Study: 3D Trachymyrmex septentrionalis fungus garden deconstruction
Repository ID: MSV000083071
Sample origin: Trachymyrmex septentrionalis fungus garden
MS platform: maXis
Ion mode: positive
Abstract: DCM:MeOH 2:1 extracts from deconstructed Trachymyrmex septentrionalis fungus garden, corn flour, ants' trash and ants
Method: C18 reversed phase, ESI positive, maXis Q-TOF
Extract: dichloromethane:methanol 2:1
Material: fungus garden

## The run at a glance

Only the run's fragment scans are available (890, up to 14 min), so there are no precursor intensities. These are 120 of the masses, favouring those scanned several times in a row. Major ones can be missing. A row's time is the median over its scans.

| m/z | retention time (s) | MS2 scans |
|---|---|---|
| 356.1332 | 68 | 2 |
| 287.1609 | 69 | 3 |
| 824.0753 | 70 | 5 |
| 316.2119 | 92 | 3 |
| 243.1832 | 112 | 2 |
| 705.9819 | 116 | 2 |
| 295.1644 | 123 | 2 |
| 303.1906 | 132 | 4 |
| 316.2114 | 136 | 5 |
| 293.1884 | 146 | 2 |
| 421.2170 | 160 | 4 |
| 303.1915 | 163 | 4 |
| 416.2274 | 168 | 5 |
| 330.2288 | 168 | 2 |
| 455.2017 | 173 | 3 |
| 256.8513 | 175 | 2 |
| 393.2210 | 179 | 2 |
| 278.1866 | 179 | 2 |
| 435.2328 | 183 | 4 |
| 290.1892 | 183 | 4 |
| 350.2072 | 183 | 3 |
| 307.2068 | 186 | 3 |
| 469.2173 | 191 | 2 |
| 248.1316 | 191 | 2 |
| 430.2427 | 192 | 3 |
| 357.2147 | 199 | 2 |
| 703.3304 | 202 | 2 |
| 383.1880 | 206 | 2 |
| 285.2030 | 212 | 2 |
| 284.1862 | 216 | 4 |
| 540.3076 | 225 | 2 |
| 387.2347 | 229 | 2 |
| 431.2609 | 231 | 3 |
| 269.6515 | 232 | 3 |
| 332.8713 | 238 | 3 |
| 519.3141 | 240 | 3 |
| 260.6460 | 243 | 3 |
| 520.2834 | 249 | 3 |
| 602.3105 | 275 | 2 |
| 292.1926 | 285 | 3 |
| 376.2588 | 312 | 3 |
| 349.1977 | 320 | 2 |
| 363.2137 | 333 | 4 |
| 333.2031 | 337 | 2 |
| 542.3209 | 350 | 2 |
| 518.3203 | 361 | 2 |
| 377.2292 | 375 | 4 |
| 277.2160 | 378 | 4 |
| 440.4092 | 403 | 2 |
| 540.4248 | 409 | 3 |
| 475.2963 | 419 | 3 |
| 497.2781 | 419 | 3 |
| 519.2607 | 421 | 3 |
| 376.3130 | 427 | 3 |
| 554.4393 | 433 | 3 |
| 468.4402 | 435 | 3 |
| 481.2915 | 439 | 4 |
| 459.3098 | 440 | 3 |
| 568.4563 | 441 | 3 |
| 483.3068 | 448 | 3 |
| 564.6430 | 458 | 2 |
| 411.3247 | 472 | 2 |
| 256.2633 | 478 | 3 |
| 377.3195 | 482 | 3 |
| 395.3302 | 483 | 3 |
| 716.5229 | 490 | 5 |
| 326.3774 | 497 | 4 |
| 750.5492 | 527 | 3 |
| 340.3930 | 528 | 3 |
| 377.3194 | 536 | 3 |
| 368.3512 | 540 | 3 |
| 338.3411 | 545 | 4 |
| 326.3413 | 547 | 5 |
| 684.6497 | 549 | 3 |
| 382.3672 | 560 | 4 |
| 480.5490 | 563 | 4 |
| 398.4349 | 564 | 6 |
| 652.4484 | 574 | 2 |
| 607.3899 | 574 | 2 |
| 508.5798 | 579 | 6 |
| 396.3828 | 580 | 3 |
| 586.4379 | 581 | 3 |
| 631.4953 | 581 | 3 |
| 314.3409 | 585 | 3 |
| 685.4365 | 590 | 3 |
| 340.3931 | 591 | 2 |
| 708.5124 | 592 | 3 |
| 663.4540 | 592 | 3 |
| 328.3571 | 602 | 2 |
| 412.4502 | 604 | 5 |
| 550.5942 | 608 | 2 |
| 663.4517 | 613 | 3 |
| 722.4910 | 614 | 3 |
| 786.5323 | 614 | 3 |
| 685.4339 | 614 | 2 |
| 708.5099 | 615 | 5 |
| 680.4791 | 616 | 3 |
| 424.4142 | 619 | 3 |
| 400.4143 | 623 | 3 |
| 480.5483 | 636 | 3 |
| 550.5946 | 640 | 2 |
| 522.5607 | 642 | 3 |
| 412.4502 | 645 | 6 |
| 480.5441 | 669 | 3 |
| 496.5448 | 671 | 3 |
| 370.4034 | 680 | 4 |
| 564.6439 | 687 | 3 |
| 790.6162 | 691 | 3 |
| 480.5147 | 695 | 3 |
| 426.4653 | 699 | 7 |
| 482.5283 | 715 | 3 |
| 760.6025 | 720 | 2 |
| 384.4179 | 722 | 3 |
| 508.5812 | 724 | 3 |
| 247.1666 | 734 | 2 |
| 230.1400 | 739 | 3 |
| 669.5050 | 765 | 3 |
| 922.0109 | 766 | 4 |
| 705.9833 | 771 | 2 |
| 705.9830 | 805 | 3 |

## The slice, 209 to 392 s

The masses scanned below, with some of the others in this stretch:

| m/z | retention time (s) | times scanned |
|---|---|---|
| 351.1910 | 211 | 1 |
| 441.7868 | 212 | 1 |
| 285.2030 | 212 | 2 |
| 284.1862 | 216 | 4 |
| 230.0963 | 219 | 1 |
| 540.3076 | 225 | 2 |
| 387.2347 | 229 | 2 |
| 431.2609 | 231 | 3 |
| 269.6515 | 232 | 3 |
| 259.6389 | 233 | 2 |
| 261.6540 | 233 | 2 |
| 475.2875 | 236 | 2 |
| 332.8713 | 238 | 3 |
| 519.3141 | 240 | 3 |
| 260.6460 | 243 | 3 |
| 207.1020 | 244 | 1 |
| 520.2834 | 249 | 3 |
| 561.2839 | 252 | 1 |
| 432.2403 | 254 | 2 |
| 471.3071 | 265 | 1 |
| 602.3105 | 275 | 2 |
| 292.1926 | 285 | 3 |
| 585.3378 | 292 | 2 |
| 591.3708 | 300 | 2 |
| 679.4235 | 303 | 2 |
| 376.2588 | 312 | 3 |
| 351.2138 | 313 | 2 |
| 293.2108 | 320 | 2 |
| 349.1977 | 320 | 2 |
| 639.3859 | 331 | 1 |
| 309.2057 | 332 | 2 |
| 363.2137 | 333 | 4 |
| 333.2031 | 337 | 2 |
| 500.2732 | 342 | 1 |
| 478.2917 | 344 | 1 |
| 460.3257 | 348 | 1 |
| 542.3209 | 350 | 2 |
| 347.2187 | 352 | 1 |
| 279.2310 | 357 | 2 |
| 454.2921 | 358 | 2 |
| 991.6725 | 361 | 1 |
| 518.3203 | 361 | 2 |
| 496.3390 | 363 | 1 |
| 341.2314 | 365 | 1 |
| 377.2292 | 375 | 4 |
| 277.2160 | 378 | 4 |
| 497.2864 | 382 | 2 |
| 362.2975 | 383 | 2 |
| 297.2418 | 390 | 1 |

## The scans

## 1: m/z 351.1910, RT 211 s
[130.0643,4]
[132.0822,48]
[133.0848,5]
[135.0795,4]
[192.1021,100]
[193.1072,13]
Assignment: Likely formula C18H26N2O5 ([M+H]+, ion C18H27N2O5+). Estimated probability 0.93.
Structure candidates for C18H26N2O5 [M+H]+, most likely first:
CC(C)CC(NC(=O)C(Cc1ccccc1)NCCC(=O)O)C(=O)O 0.37
something else 0.63
Peak assignments:
132.0822 C9H10N+
192.1021 C11H14NO2+

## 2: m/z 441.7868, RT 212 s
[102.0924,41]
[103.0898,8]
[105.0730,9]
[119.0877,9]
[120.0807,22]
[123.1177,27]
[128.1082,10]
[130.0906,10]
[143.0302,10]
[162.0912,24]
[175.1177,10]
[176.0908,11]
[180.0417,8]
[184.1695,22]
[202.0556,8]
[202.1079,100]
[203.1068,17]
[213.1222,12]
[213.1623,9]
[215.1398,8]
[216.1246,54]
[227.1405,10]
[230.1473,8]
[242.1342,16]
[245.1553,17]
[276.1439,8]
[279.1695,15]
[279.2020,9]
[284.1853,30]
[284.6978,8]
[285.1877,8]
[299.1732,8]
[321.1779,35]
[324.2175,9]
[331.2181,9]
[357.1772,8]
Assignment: By mass alone: 128.1082 C7H14NO+, 123.1177 C9H15+, 120.0807 C8H10N+, 102.0924 C5H12NO+.

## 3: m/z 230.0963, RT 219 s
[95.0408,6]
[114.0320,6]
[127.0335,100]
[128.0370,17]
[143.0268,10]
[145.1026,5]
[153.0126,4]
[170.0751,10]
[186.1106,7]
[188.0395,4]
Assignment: Composition C9H16N3O2S+; not identified further. Estimated probability 0.92.
Peak assignments:
127.0335 C5H7N2S+
143.0268 C5H7N2OS+ (loss of C4H9NO)
153.0126 C6H5N2OS+
170.0751 C7H12N3S+ (loss of C2H4O2)

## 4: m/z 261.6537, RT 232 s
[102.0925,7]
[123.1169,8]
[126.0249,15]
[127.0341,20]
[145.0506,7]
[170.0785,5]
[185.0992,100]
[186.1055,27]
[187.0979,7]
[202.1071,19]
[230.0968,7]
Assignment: Unassigned.

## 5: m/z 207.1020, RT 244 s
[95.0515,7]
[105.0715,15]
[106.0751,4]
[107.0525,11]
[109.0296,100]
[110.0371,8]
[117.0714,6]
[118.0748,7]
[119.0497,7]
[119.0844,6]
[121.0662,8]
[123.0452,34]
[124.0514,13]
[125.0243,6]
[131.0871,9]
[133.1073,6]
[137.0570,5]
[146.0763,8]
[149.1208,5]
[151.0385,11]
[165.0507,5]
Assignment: Composition C12H15O3+; not identified further. Estimated probability 0.99.
Peak assignments:
109.0296 C6H5O2+ (loss of C6H10O)
119.0497 C8H7O+ (loss of C4H8O2)
121.0662 C8H9O+ (loss of C4H6O2)
123.0452 C7H7O2+ (loss of C5H8O)
125.0243 C6H5O3+ (loss of C6H10)
131.0871 C10H11+ (loss of C2H4O3)
151.0385 C8H7O3+ (loss of C4H8)

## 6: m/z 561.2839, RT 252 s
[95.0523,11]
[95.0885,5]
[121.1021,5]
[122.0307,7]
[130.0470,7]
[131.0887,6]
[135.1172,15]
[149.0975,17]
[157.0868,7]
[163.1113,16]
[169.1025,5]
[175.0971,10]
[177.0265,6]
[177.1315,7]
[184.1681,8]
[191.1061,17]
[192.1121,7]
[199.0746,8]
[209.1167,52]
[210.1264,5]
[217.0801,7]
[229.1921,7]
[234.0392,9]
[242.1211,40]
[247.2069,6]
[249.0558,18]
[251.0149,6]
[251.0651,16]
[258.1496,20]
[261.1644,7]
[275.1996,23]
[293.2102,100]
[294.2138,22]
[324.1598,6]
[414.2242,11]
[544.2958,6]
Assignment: By mass alone: 169.1025 C13H13+, 149.0975 C10H13O+, 135.1172 C10H15+.

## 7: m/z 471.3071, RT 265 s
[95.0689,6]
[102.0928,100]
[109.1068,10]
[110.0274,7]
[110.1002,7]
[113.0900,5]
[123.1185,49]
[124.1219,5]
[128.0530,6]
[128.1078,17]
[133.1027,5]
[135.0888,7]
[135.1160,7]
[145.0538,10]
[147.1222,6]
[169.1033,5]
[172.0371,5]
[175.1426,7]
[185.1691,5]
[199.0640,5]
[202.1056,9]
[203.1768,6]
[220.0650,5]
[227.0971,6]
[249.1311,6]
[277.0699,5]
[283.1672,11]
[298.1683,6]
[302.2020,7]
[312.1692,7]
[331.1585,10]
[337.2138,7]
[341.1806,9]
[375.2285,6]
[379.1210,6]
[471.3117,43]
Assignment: By mass alone: 133.1027 C10H13+, 128.1078 C7H14NO+.

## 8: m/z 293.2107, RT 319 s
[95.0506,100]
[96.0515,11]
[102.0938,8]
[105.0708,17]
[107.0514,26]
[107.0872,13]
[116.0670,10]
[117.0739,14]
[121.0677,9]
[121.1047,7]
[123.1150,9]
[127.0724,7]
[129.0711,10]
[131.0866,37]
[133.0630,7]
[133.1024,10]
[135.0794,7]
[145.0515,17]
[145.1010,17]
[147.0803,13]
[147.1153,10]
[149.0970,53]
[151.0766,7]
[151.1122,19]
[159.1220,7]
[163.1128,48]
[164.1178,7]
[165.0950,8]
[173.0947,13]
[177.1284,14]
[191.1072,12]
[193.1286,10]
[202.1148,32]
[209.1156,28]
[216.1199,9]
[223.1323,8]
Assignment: Composition C18H29O3+; not identified further. Estimated probability 1.00.
Peak assignments:
95.0506 C6H7O+
105.0708 C8H9+
129.0711 C10H9+
131.0866 C10H11+
133.1024 C10H13+
145.1010 C11H13+
147.0803 C10H11O+
149.0970 C10H13O+
151.0766 C9H11O2+
151.1122 C10H15O+
163.1128 C11H15O+
177.1284 C12H17O+
191.1072 C12H15O2+
223.1323 C13H19O3+ (loss of C5H10)

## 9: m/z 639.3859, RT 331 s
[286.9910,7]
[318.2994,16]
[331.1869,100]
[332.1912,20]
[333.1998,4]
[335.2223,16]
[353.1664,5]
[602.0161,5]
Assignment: Composition C36H56NaO8+; not identified further. Estimated probability 0.97.
Peak assignments:
331.1869 C18H28NaO4+

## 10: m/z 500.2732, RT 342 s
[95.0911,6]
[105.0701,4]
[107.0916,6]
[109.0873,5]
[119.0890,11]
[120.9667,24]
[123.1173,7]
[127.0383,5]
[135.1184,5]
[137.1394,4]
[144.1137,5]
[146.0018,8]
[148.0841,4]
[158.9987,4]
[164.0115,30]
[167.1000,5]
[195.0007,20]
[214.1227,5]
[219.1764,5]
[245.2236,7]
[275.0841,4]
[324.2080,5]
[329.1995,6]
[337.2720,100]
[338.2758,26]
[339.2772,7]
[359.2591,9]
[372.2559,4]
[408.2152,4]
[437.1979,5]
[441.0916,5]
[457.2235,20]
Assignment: Tentatively the lipid LPE 18:2 (C23H44NO7P, [M+Na]+). Estimated probability 0.58.
Peak assignments:
105.0701 C8H9+
123.1173 C9H15+
127.0383 C6H7O3+
135.1184 C10H15+
214.1227 C14H16NO+
219.1764 C15H23O+
337.2720 C19H38NaO3+

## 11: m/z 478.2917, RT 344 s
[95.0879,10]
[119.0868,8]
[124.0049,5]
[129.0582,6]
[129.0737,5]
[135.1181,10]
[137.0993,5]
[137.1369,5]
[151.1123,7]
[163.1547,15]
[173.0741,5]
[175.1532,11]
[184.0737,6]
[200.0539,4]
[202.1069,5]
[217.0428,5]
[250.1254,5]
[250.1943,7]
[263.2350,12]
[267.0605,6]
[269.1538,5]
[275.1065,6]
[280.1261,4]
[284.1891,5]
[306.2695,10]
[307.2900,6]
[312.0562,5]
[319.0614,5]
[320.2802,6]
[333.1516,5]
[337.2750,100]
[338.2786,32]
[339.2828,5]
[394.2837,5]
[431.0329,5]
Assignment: Appears at about the same time as scan 10, and the two masses fit one molecule, C23H44NO7P, as [M+Na]+ there and [M+H]+ here. So this ion is probably C23H45NO7P+.
Peak assignments:
119.0868 C9H11+
135.1181 C10H15+
151.1123 C10H15O+
184.0737 C5H15NO4P+
202.1069 C9H16NO4+
269.1538 C11H26O5P+
275.1065 C12H20O5P+
320.2802 C17H38NO4+
337.2750 C21H37O3+

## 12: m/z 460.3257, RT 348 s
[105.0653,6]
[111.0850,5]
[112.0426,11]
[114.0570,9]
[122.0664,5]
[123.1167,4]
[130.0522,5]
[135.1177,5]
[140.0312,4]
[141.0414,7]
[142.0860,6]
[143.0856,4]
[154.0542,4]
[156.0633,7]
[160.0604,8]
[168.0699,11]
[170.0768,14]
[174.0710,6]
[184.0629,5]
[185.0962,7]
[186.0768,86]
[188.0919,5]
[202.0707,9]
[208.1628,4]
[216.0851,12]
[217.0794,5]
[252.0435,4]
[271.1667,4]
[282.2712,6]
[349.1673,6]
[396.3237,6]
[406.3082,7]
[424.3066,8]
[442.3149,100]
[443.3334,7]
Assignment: Ion formula probably C24H46NO7+. Estimated probability 0.84.
Peak assignments:
123.1167 C9H15+
135.1177 C10H15+
142.0860 C7H12NO2+
143.0856 C11H11+
160.0604 C6H10NO4+
185.0962 C13H13O+
186.0768 C8H12NO4+
188.0919 C8H14NO4+
202.0707 C8H12NO5+
424.3066 C24H42NO5+ (loss of 2 H2O)
442.3149 C24H44NO6+ (loss of H2O)

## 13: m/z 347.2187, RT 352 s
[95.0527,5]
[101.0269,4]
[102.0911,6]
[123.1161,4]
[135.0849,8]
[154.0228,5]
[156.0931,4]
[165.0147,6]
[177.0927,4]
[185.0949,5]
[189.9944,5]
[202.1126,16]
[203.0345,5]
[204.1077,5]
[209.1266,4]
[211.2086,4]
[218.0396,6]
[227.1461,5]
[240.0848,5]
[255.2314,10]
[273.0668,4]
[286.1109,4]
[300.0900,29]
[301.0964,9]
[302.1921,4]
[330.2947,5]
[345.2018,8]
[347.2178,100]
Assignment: Ion formula probably C19H32NaO4+. Another ion of the same compound would help confirm this.

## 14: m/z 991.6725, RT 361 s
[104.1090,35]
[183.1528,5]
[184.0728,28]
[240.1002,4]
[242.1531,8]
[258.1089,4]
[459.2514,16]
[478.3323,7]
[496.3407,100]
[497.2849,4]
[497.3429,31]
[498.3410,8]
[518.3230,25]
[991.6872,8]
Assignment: Composition C48H101N2O14P2+; not identified further. Estimated probability 0.97.
Peak assignments:
184.0728 C5H15NO4P+
240.1002 C8H19NO5P+
242.1531 C9H25NO4P+
991.6872 precursor

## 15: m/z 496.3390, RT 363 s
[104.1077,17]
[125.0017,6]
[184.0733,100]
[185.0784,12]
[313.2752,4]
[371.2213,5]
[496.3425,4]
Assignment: Fragments are those of a lysophosphatidylcholine. Mass fits LPC 16:0, C24H50NO7P, as [M+H]+.
Peak assignments:
104.1077 C5H14NO+
184.0733 C5H15NO4P+
313.2752 C19H37O3+
371.2213 C16H36O7P+
496.3425 precursor

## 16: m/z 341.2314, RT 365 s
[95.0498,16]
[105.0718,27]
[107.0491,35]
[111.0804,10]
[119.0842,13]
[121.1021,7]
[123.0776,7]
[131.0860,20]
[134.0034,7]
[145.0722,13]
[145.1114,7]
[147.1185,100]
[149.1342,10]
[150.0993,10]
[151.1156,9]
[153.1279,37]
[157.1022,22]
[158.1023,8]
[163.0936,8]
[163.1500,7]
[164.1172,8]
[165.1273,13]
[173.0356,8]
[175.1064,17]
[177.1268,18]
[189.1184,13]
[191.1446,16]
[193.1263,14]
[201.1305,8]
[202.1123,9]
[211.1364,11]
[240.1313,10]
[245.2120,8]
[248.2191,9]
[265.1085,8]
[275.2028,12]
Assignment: Ion formula probably C19H33O5+. Another ion of the same compound would help confirm this.

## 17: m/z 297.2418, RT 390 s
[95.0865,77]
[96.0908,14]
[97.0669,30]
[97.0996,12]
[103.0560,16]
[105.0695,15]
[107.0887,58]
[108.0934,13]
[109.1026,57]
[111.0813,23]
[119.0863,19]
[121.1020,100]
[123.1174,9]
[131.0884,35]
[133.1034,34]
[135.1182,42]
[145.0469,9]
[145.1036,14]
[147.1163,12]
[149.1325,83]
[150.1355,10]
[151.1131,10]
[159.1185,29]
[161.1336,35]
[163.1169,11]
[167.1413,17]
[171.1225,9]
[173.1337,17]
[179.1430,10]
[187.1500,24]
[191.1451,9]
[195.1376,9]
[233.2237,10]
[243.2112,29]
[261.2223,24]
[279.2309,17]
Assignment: Composition C18H33O3+; not identified further. Estimated probability 1.00.
Peak assignments:
95.0865 C7H11+
105.0695 C8H9+
109.1026 C8H13+
111.0813 C7H11O+
119.0863 C9H11+
121.1020 C9H13+
123.1174 C9H15+
135.1182 C10H15+
147.1163 C11H15+
149.1325 C11H17+
151.1131 C10H15O+
159.1185 C12H15+
161.1336 C12H17+
179.1430 C12H19O+
195.1376 C12H19O2+
243.2112 C18H27+ (loss of 3 H2O)
261.2223 C18H29O+ (loss of 2 H2O)

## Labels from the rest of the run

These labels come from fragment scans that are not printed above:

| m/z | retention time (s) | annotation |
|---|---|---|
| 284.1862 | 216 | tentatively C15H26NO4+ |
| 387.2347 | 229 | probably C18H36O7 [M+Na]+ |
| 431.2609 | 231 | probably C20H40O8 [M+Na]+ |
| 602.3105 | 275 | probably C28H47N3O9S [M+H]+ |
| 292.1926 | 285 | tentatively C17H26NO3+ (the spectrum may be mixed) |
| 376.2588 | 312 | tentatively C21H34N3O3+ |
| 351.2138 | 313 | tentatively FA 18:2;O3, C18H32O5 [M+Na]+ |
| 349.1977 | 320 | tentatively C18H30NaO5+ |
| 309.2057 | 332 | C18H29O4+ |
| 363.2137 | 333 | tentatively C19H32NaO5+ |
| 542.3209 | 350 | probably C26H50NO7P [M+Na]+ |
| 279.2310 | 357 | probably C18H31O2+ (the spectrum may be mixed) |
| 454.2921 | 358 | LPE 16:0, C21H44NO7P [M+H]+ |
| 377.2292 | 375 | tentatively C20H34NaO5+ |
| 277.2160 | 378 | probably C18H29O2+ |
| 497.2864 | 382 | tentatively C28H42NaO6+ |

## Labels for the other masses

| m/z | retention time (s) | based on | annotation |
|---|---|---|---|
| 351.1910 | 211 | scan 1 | probably C18H26N2O5 [M+H]+ |
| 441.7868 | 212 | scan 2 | unknown |
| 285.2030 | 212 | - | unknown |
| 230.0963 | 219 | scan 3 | C9H16N3O2S+ |
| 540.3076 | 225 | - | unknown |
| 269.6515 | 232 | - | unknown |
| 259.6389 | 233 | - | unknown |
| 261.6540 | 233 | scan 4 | unknown |
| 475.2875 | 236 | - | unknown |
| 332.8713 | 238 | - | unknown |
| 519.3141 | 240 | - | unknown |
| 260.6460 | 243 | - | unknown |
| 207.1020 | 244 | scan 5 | C12H15O3+ |
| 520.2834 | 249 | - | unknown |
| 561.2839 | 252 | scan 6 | unknown |
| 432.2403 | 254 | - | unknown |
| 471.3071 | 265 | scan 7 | unknown |
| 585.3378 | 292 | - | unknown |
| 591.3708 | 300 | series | likely an ethoxylated polymer, in a series with steps of C2H4O |
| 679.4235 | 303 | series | likely an ethoxylated polymer, in a series with steps of C2H4O |
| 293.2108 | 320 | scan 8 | C18H29O3+ |
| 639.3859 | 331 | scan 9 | C36H56NaO8+ |
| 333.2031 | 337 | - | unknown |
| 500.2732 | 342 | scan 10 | tentatively LPE 18:2, C23H44NO7P [M+Na]+ |
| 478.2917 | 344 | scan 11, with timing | probably [M+H]+ of the molecule that gives 500.2732 (tentatively LPE 18:2) |
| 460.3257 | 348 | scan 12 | tentatively C24H46NO7+ |
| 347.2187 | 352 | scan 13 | tentatively C19H32NaO4+ |
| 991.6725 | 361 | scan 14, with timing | probably [2M+H]+ of the molecule that gives 496.3390 (LPC 16:0) |
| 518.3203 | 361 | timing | probably [M+Na]+ of the molecule that gives 496.3390 (LPC 16:0) |
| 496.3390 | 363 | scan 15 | LPC 16:0, C24H50NO7P [M+H]+ |
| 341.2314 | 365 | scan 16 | tentatively C19H33O5+ |
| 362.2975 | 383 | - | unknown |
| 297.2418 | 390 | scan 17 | C18H33O3+ |

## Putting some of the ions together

- At 342 s, 2 masses probably come from one molecule, tentatively LPE 18:2 (C23H44NO7P): 500.2732 [M+Na]+ and 478.2917 [M+H]+.
- At 363 s, 3 masses probably come from one molecule, LPC 16:0 (C24H50NO7P): 496.3390 [M+H]+, 518.3203 [M+Na]+ and 991.6725 [2M+H]+.